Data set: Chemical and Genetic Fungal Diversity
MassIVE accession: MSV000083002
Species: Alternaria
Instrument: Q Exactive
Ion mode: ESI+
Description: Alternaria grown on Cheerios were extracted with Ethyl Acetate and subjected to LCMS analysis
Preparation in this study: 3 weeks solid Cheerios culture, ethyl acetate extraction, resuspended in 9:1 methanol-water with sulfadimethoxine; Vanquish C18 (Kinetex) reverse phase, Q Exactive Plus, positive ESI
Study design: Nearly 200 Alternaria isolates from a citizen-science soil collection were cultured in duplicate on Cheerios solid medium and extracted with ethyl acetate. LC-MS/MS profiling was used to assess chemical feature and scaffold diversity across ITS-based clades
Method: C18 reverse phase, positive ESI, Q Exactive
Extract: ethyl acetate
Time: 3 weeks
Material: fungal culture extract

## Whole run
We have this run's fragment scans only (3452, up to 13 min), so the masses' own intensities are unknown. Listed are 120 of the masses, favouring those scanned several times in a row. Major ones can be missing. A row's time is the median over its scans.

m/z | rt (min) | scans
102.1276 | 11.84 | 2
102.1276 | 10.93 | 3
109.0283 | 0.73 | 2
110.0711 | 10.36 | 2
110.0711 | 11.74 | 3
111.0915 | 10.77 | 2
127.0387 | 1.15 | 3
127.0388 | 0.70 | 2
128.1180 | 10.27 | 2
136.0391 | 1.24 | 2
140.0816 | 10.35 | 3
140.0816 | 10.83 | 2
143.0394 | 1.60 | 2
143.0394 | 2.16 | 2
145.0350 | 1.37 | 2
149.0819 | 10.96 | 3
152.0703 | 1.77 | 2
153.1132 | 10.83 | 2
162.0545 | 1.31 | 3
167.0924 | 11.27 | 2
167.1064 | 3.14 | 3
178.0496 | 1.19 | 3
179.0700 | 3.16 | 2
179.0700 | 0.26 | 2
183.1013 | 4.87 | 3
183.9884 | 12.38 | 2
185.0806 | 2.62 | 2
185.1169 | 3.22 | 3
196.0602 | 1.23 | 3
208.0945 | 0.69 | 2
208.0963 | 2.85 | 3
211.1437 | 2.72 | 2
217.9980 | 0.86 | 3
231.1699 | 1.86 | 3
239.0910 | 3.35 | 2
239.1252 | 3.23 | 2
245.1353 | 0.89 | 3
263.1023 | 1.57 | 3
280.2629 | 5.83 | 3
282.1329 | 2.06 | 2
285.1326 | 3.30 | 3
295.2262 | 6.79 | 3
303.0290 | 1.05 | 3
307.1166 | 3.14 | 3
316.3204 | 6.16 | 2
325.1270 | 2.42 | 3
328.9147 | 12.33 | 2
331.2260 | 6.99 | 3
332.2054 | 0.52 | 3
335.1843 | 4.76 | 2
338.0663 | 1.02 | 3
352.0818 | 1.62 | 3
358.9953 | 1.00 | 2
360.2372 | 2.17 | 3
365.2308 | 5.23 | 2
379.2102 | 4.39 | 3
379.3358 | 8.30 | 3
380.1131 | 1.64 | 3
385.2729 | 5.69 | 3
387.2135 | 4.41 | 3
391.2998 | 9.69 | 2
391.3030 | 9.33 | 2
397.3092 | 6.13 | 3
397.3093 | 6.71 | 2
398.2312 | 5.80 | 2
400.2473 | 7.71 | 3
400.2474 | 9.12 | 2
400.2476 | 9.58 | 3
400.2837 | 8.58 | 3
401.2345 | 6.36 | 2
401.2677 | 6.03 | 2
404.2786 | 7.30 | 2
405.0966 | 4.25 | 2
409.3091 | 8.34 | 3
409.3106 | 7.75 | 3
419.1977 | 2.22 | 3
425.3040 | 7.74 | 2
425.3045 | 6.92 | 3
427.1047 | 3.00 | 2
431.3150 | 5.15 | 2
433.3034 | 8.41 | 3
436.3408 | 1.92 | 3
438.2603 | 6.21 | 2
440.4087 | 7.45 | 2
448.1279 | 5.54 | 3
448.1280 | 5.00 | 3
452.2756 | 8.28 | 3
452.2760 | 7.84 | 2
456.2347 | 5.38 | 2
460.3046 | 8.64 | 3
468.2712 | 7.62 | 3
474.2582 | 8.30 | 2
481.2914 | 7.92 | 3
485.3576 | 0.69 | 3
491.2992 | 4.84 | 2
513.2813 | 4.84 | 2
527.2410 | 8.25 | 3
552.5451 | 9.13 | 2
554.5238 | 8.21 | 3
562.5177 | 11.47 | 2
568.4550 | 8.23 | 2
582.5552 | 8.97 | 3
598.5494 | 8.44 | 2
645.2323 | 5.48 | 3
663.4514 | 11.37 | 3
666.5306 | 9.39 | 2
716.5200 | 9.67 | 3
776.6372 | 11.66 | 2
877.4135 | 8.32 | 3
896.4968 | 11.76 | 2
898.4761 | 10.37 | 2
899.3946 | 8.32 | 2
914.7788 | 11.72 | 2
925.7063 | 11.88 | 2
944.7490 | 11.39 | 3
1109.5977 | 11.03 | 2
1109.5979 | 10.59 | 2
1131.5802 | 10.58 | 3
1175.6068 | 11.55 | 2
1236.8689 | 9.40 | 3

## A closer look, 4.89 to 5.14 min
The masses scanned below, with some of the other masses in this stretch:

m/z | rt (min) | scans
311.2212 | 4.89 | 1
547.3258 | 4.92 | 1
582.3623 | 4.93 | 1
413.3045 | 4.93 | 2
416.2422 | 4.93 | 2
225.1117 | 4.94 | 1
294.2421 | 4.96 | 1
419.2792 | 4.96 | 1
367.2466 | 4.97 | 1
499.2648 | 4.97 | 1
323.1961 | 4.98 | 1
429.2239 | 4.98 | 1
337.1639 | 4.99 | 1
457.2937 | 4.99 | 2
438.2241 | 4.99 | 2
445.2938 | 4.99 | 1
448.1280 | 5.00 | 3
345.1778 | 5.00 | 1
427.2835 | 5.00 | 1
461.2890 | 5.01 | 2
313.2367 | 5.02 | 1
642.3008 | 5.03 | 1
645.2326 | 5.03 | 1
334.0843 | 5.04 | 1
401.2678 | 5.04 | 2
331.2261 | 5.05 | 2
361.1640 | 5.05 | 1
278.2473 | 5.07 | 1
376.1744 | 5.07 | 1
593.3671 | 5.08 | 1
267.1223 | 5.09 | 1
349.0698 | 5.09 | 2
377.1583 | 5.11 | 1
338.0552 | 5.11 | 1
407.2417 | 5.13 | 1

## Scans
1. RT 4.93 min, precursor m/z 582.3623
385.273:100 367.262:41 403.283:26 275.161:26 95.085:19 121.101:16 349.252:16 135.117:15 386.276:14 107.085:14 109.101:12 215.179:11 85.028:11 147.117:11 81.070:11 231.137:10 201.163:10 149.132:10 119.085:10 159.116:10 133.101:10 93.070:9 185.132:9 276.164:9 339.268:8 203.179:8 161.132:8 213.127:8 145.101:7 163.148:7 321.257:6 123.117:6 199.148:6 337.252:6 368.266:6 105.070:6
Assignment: Ion C31H52NO9+, likely [M+NH4]+ of C31H48O9; structure open.
Assigned peaks: m/z 403.283 C25H39O4+; m/z 385.273 C25H37O3+; m/z 339.268 C24H35O+; m/z 231.137 C15H19O2+; m/z 215.179 C16H23+; m/z 213.127 C15H17O+; m/z 203.179 C15H23+; m/z 201.163 C15H21+; m/z 199.148 C15H19+; m/z 185.132 C14H17+; m/z 163.148 C12H19+; m/z 161.132 C12H17+; m/z 159.116 C12H15+; m/z 149.132 C11H17+; m/z 147.117 C11H15+; m/z 145.101 C11H13+; m/z 135.117 C10H15+; m/z 133.101 C10H13+; m/z 123.117 C9H15+; m/z 119.085 C9H11+; m/z 109.101 C8H13+; m/z 107.085 C8H11+; m/z 105.070 C8H9+; m/z 95.085 C7H11+; m/z 93.070 C7H9+; m/z 85.028 C4H5O2+; m/z 81.070 C6H9+

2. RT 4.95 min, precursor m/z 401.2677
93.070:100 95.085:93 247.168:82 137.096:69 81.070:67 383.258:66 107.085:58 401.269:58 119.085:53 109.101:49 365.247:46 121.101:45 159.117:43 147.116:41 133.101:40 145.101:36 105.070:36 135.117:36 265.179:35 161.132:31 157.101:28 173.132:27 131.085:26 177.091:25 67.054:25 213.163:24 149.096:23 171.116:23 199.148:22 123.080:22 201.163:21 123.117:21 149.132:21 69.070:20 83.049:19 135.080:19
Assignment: The ion is C25H37O4+.
Assigned peaks: m/z 401.269 C25H37O4+ precursor; m/z 383.258 C25H35O3+; m/z 365.247 C25H33O2+; m/z 265.179 C16H25O3+; m/z 213.163 C16H21+; m/z 201.163 C15H21+; m/z 199.148 C15H19+; m/z 177.091 C11H13O2+; m/z 173.132 C13H17+; m/z 171.116 C13H15+; m/z 161.132 C12H17+; m/z 159.117 C12H15+; m/z 157.101 C12H13+; m/z 149.132 C11H17+; m/z 149.096 C10H13O+; m/z 147.116 C11H15+; m/z 145.101 C11H13+; m/z 137.096 C9H13O+; m/z 135.117 C10H15+; m/z 135.080 C9H11O+; m/z 133.101 C10H13+; m/z 131.085 C10H11+; m/z 123.117 C9H15+; m/z 123.080 C8H11O+; m/z 119.085 C9H11+; m/z 109.101 C8H13+; m/z 107.085 C8H11+; m/z 105.070 C8H9+; m/z 95.085 C7H11+; m/z 93.070 C7H9+; m/z 83.049 C5H7O+; m/z 81.070 C6H9+; m/z 69.070 C5H9+; m/z 67.054 C5H7+

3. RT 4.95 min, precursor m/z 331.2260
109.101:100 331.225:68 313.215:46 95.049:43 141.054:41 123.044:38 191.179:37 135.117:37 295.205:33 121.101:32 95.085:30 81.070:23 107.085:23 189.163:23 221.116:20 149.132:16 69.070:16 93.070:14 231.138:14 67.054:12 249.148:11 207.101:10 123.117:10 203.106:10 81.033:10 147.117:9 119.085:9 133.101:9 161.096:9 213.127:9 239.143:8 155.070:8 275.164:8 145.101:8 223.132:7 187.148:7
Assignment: The ion is C21H31O3+. Class: Prenol lipids.
Assigned peaks: m/z 331.225 C21H31O3+ precursor; m/z 313.215 C21H29O2+; m/z 295.205 C21H27O+; m/z 275.164 C17H23O3+; m/z 249.148 C15H21O3+; m/z 231.138 C15H19O2+; m/z 223.132 C13H19O3+; m/z 221.116 C13H17O3+; m/z 213.127 C15H17O+; m/z 207.101 C12H15O3+; m/z 203.106 C13H15O2+; m/z 191.179 C14H23+; m/z 189.163 C14H21+; m/z 187.148 C14H19+; m/z 161.096 C11H13O+; m/z 155.070 C8H11O3+; m/z 149.132 C11H17+; m/z 147.117 C11H15+; m/z 145.101 C11H13+; m/z 141.054 C7H9O3+; m/z 135.117 C10H15+; m/z 133.101 C10H13+; m/z 123.117 C9H15+; m/z 123.044 C7H7O2+; m/z 119.085 C9H11+; m/z 109.101 C8H13+; m/z 107.085 C8H11+; m/z 95.085 C7H11+; m/z 95.049 C6H7O+; m/z 93.070 C7H9+; m/z 81.070 C6H9+; m/z 81.033 C5H5O+; m/z 69.070 C5H9+; m/z 67.054 C5H7+

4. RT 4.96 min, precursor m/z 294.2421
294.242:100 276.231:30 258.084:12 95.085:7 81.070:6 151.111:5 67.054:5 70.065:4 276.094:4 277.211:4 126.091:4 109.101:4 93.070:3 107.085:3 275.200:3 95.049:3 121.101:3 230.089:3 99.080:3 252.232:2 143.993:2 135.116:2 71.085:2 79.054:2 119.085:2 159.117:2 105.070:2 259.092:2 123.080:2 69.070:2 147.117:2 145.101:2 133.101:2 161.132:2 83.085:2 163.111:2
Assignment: The ion is C18H32NO2+.
Assigned peaks: m/z 294.242 C18H32NO2+ precursor; m/z 276.231 C18H30NO+; m/z 252.232 C16H30NO+; m/z 163.111 C11H15O+; m/z 161.132 C12H17+; m/z 159.117 C12H15+; m/z 151.111 C10H15O+; m/z 147.117 C11H15+; m/z 145.101 C11H13+; m/z 135.116 C10H15+; m/z 133.101 C10H13+; m/z 126.091 C7H12NO+; m/z 123.080 C8H11O+; m/z 119.085 C9H11+; m/z 109.101 C8H13+; m/z 107.085 C8H11+; m/z 105.070 C8H9+; m/z 99.080 C6H11O+; m/z 95.085 C7H11+; m/z 95.049 C6H7O+; m/z 93.070 C7H9+; m/z 83.085 C6H11+; m/z 81.070 C6H9+; m/z 79.054 C6H7+; m/z 71.085 C5H11+; m/z 70.065 C4H8N+; m/z 69.070 C5H9+; m/z 67.054 C5H7+

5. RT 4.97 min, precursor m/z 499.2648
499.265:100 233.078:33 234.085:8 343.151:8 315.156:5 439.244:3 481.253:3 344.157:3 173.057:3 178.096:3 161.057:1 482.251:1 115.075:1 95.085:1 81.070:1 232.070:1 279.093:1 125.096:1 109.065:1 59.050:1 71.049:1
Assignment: Ion C27H40NaO7+, likely [M+Na]+ of C27H40O7; structure open.
Chance of each structure for C27H40O7 [M+Na]+: 13% asnovolin I, COC(=O)CCC1(C)C(C(C)(C)O)CCC(C)C12CC1(C)C(C)=C(C(=O)OC)C(=O)C(C)=C1O2; 87% none of these
Assigned peaks: m/z 499.265 C27H40NaO7+ precursor; m/z 439.244 C25H36NaO5+; m/z 343.151 C18H24NaO5+; m/z 315.156 C17H24NaO4+; m/z 234.085 C11H15NaO4+•; m/z 233.078 C11H14NaO4+; m/z 173.057 C9H10NaO2+; m/z 161.057 C8H10NaO2+

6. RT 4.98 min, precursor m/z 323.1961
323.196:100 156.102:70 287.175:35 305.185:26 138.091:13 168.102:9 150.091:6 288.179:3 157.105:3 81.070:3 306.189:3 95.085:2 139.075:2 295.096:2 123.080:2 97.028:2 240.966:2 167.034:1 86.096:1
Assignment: Ion formula probably C17H27N2O4+.
Assigned peaks: m/z 323.196 C17H27N2O4+ precursor; m/z 305.185 C17H25N2O3+; m/z 287.175 C17H23N2O2+; m/z 168.102 C9H14NO2+; m/z 156.102 C8H14NO2+; m/z 150.091 C9H12NO+; m/z 138.091 C8H12NO+

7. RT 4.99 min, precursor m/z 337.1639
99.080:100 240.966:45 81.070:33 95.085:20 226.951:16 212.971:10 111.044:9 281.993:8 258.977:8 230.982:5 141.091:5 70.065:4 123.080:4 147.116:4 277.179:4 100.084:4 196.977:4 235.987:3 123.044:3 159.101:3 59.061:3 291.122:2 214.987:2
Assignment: Ion C18H25O6+, likely [M+H]+ of C18H24O6; structure open. Class: Organooxygen compounds.
Chance of each structure for C18H24O6 [M+H]+: 19% CCOC(=O)Cc1cc(O)cc(O)c1C(=O)CC1CCCC(C)O1 (in silico); 81% none of these
Assigned peaks: m/z 147.116 C11H15+; m/z 141.091 C8H13O2+; m/z 123.080 C8H11O+; m/z 111.044 C6H7O2+; m/z 99.080 C6H11O+; m/z 95.085 C7H11+; m/z 81.070 C6H9+

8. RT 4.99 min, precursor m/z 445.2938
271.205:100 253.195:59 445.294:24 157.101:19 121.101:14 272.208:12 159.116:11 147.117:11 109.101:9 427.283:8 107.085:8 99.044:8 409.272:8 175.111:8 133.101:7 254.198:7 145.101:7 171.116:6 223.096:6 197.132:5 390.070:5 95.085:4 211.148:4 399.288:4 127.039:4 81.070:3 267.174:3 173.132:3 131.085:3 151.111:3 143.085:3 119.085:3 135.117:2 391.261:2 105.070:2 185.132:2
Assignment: The ion is C27H41O5+. Class: Steroids and steroid derivatives.
Assigned peaks: m/z 445.294 C27H41O5+ precursor; m/z 427.283 C27H39O4+; m/z 409.272 C27H37O3+; m/z 271.205 C19H27O+; m/z 253.195 C19H25+; m/z 223.096 C12H15O4+; m/z 197.132 C15H17+; m/z 175.111 C12H15O+; m/z 171.116 C13H15+; m/z 159.116 C12H15+; m/z 157.101 C12H13+; m/z 147.117 C11H15+; m/z 145.101 C11H13+; m/z 133.101 C10H13+; m/z 109.101 C8H13+; m/z 107.085 C8H11+; m/z 99.044 C5H7O2+; m/z 95.085 C7H11+

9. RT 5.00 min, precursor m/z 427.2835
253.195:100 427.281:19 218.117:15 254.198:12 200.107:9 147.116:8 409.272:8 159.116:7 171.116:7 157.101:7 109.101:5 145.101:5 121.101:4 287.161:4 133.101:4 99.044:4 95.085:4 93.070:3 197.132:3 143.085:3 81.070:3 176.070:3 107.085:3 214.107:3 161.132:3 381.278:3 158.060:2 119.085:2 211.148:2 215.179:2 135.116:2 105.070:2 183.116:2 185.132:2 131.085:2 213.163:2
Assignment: The ion is C27H39O4+. Class: Steroids and steroid derivatives.
Assigned peaks: m/z 427.281 C27H39O4+ precursor; m/z 409.272 C27H37O3+; m/z 253.195 C19H25+; m/z 171.116 C13H15+; m/z 159.116 C12H15+; m/z 157.101 C12H13+; m/z 147.116 C11H15+; m/z 145.101 C11H13+; m/z 133.101 C10H13+; m/z 109.101 C8H13+; m/z 99.044 C5H7O2+

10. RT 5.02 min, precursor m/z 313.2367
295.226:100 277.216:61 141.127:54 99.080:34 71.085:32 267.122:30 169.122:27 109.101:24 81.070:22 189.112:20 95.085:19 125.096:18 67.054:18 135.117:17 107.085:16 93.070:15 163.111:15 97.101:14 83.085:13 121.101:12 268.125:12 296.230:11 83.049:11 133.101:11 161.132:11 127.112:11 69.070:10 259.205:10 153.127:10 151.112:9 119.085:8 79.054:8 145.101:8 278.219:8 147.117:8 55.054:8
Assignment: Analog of FA 18:2;O; mass difference +15.9949, +O. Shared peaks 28, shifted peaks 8. That gives C18H32O4 ([M+H]+). Treat the relationship as a lead only.
Assigned peaks: m/z 295.226 C18H31O3+; m/z 277.216 C18H29O2+; m/z 259.205 C18H27O+; m/z 169.122 C10H17O2+; m/z 163.111 C11H15O+; m/z 161.132 C12H17+; m/z 153.127 C10H17O+; m/z 151.112 C10H15O+; m/z 147.117 C11H15+; m/z 145.101 C11H13+; m/z 135.117 C10H15+; m/z 133.101 C10H13+; m/z 127.112 C8H15O+; m/z 125.096 C8H13O+; m/z 119.085 C9H11+; m/z 109.101 C8H13+; m/z 107.085 C8H11+; m/z 99.080 C6H11O+; m/z 97.101 C7H13+; m/z 95.085 C7H11+; m/z 93.070 C7H9+; m/z 83.085 C6H11+; m/z 83.049 C5H7O+; m/z 81.070 C6H9+; m/z 79.054 C6H7+; m/z 71.085 C5H11+; m/z 69.070 C5H9+; m/z 67.054 C5H7+; m/z 55.054 C4H7+

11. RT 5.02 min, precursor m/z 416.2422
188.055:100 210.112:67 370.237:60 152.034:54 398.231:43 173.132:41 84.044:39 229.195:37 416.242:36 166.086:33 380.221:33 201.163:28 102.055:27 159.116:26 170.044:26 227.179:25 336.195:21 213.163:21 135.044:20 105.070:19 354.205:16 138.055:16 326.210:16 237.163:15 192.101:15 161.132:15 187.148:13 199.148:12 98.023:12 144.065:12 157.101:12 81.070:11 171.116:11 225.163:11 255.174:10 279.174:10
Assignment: Ion C24H34NO5+, likely [M+H]+ of C24H33NO5; structure open.
Assigned peaks: m/z 416.242 C24H34NO5+ precursor; m/z 398.231 C24H32NO4+; m/z 380.221 C24H30NO3+; m/z 370.237 C23H32NO3+; m/z 354.205 C22H28NO3+; m/z 336.195 C22H26NO2+; m/z 326.210 C21H28NO2+; m/z 279.174 C20H23O+; m/z 255.174 C18H23O+; m/z 237.163 C18H21+; m/z 229.195 C17H25+; m/z 227.179 C17H23+; m/z 225.163 C17H21+; m/z 213.163 C16H21+; m/z 210.112 C11H16NO3+; m/z 201.163 C15H21+; m/z 199.148 C15H19+; m/z 192.101 C11H14NO2+; m/z 188.055 C7H10NO5+; m/z 187.148 C14H19+; m/z 173.132 C13H17+; m/z 171.116 C13H15+; m/z 170.044 C7H8NO4+; m/z 166.086 C9H12NO2+; m/z 161.132 C12H17+; m/z 159.116 C12H15+; m/z 157.101 C12H13+; m/z 152.034 C7H6NO3+; m/z 144.065 C6H10NO3+; m/z 138.055 C7H8NO2+; m/z 135.044 C8H7O2+; m/z 105.070 C8H9+; m/z 102.055 C4H8NO2+; m/z 98.023 C4H4NO2+; m/z 84.044 C4H6NO+; m/z 81.070 C6H9+

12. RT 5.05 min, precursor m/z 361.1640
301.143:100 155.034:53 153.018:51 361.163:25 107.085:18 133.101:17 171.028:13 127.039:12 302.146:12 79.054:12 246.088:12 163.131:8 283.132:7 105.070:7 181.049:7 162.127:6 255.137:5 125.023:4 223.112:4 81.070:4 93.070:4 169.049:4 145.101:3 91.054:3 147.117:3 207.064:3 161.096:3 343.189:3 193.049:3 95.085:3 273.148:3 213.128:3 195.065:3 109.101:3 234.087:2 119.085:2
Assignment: Ion C20H25O6+, likely [M+H]+ of C20H24O6; structure open.
Assigned peaks: m/z 361.163 C20H25O6+ precursor; m/z 301.143 C18H21O4+; m/z 283.132 C18H19O3+; m/z 255.137 C17H19O2+; m/z 246.088 C14H14O4+•; m/z 181.049 C9H9O4+; m/z 171.028 C7H7O5+; m/z 155.034 C7H7O4+; m/z 153.018 C7H5O4+; m/z 133.101 C10H13+; m/z 127.039 C6H7O3+; m/z 125.023 C6H5O3+; m/z 107.085 C8H11+; m/z 105.070 C8H9+; m/z 79.054 C6H7+

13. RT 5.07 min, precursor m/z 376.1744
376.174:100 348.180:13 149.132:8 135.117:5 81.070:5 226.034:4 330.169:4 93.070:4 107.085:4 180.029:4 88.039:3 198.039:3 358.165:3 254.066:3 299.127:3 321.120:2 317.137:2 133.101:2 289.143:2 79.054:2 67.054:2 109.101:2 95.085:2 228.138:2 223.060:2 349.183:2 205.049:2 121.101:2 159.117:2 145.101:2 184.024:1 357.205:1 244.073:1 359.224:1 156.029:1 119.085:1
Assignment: Ion C20H26NO6+, likely [M+H]+ of C20H25NO6; structure open.
Assigned peaks: m/z 376.174 C20H26NO6+ precursor; m/z 358.165 C20H24NO5+; m/z 348.180 C19H26NO5+; m/z 330.169 C19H24NO4+; m/z 321.120 C16H19NO6+•; m/z 317.137 C18H21O5+; m/z 299.127 C18H19O4+; m/z 289.143 C17H21O4+; m/z 254.066 C11H12NO6+; m/z 228.138 C15H18NO+; m/z 226.034 C9H8NO6+; m/z 223.060 C11H11O5+; m/z 205.049 C11H9O4+; m/z 198.039 C8H8NO5+; m/z 184.024 C7H6NO5+; m/z 180.029 C8H6NO4+; m/z 159.117 C12H15+; m/z 156.029 C6H6NO4+; m/z 149.132 C11H17+; m/z 145.101 C11H13+; m/z 135.117 C10H15+; m/z 133.101 C10H13+; m/z 119.085 C9H11+; m/z 109.101 C8H13+; m/z 107.085 C8H11+; m/z 95.085 C7H11+; m/z 93.070 C7H9+; m/z 88.039 C3H6NO2+; m/z 81.070 C6H9+; m/z 79.054 C6H7+; m/z 67.054 C5H7+

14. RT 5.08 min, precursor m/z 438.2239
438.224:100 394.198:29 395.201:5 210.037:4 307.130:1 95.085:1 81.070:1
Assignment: Elutes with scan 11, and the two masses fit one molecule, C24H33NO5, as [M+H]+ there and [M+Na]+ here. So this ion is probably C24H33NNaO5+.
Assigned peaks: m/z 438.224 C24H33NNaO5+ precursor; m/z 394.198 C22H29NNaO4+; m/z 210.037 C7H9NNaO5+

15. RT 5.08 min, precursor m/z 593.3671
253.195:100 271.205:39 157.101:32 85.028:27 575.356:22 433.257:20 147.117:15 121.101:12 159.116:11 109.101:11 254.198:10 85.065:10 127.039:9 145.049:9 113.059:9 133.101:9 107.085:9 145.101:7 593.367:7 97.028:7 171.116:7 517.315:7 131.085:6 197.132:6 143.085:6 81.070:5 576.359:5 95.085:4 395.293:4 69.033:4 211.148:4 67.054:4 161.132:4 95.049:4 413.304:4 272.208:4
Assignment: The ion is C33H53O9+. Class: Steroids and steroid derivatives.
Assigned peaks: m/z 593.367 C33H53O9+ precursor; m/z 575.356 C33H51O8+; m/z 517.315 C30H45O7+; m/z 433.257 C25H37O6+; m/z 395.293 C27H39O2+; m/z 271.205 C19H27O+; m/z 253.195 C19H25+; m/z 211.148 C16H19+; m/z 197.132 C15H17+; m/z 171.116 C13H15+; m/z 159.116 C12H15+; m/z 157.101 C12H13+; m/z 147.117 C11H15+; m/z 145.101 C11H13+; m/z 145.049 C6H9O4+; m/z 143.085 C11H11+; m/z 133.101 C10H13+; m/z 131.085 C10H11+; m/z 127.039 C6H7O3+; m/z 113.059 C6H9O2+; m/z 109.101 C8H13+; m/z 107.085 C8H11+; m/z 97.028 C5H5O2+; m/z 95.085 C7H11+; m/z 85.065 C5H9O+; m/z 85.028 C4H5O2+; m/z 81.070 C6H9+; m/z 69.033 C4H5O+

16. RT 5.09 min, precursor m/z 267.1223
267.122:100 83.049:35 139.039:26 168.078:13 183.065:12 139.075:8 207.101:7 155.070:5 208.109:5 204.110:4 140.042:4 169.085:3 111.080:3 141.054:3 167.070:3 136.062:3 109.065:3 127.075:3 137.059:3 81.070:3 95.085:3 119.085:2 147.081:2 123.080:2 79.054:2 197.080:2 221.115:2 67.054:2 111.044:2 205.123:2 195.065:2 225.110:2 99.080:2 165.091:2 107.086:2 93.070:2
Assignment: The ion is C14H19O5+.
Assigned peaks: m/z 267.122 C14H19O5+ precursor; m/z 208.109 C12H16O3+•; m/z 207.101 C12H15O3+; m/z 197.080 C10H13O4+; m/z 195.065 C10H11O4+; m/z 183.065 C9H11O4+; m/z 169.085 C9H13O3+; m/z 168.078 C9H12O3+•; m/z 167.070 C9H11O3+; m/z 165.091 C10H13O2+; m/z 155.070 C8H11O3+; m/z 147.081 C10H11O+; m/z 141.054 C7H9O3+; m/z 139.075 C8H11O2+; m/z 139.039 C7H7O3+; m/z 137.059 C8H9O2+; m/z 127.075 C7H11O2+; m/z 123.080 C8H11O+; m/z 119.085 C9H11+; m/z 111.080 C7H11O+; m/z 111.044 C6H7O2+; m/z 109.065 C7H9O+; m/z 107.086 C8H11+; m/z 99.080 C6H11O+; m/z 95.085 C7H11+; m/z 93.070 C7H9+; m/z 83.049 C5H7O+; m/z 81.070 C6H9+; m/z 79.054 C6H7+; m/z 67.054 C5H7+

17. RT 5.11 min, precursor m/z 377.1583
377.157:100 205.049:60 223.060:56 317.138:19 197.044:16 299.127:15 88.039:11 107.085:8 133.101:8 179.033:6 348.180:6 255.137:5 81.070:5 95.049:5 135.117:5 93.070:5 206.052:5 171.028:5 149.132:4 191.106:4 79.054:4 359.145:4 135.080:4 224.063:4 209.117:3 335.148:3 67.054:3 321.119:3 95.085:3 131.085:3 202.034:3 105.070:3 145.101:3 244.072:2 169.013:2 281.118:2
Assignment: The ion is C20H25O7+.
Assigned peaks: m/z 377.157 C20H25O7+ precursor; m/z 335.148 C18H23O6+; m/z 317.138 C18H21O5+; m/z 299.127 C18H19O4+; m/z 255.137 C17H19O2+; m/z 223.060 C11H11O5+; m/z 209.117 C12H17O3+; m/z 205.049 C11H9O4+; m/z 197.044 C9H9O5+; m/z 191.106 C12H15O2+; m/z 179.033 C9H7O4+; m/z 171.028 C7H7O5+; m/z 149.132 C11H17+; m/z 145.101 C11H13+; m/z 135.117 C10H15+; m/z 135.080 C9H11O+; m/z 133.101 C10H13+; m/z 131.085 C10H11+; m/z 107.085 C8H11+; m/z 105.070 C8H9+; m/z 95.085 C7H11+; m/z 95.049 C6H7O+; m/z 93.070 C7H9+; m/z 81.070 C6H9+; m/z 79.054 C6H7+; m/z 67.054 C5H7+

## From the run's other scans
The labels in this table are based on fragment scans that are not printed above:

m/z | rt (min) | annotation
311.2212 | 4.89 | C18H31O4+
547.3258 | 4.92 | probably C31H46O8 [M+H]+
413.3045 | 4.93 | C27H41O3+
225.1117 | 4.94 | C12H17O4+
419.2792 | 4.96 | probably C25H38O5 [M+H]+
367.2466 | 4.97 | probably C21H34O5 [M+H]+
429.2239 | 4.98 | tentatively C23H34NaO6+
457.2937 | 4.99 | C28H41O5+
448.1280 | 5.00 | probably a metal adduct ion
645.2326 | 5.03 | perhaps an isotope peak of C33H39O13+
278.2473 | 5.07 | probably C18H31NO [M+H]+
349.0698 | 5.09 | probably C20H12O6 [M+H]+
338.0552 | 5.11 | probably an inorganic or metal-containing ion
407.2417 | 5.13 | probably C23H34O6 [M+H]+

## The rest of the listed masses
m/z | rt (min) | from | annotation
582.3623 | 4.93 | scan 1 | probably C31H48O9 [M+NH4]+
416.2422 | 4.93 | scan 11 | probably C24H33NO5 [M+H]+
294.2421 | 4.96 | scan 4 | C18H32NO2+
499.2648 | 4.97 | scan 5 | probably C27H40O7 [M+Na]+
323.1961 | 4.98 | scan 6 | tentatively C17H27N2O4+
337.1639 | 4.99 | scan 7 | probably C18H24O6 [M+H]+
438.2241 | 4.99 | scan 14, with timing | probably [M+Na]+ of the molecule that gives 416.2422 (C24H33NO5)
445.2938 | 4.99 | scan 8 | C27H41O5+
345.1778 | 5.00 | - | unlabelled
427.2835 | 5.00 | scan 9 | C27H39O4+
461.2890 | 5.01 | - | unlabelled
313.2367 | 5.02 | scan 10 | probably C18H32O4 [M+H]+
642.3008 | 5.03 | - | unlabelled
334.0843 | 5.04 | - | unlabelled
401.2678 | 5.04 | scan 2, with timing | probably [M+H-H2O]+ of the molecule that gives 419.2792 (C25H38O5)
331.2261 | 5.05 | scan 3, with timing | probably [M+H-2H2O]+ of the molecule that gives 367.2466 (C21H34O5)
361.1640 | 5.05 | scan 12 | probably C20H24O6 [M+H]+
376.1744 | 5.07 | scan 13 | probably C20H25NO6 [M+H]+
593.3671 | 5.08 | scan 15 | C33H53O9+
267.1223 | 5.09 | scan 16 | C14H19O5+
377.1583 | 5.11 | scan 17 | C20H25O7+

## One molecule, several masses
- At 4.93 min, 2 masses probably come from one molecule, C24H33NO5: 416.2422 [M+H]+ and 438.2241 [M+Na]+.
- At 4.96 min, 2 masses probably come from one molecule, C25H38O5: 419.2792 [M+H]+ and 401.2678 [M+H-H2O]+.
- At 4.97 min, 2 masses probably come from one molecule, C21H34O5: 367.2466 [M+H]+ and 331.2261 [M+H-2H2O]+.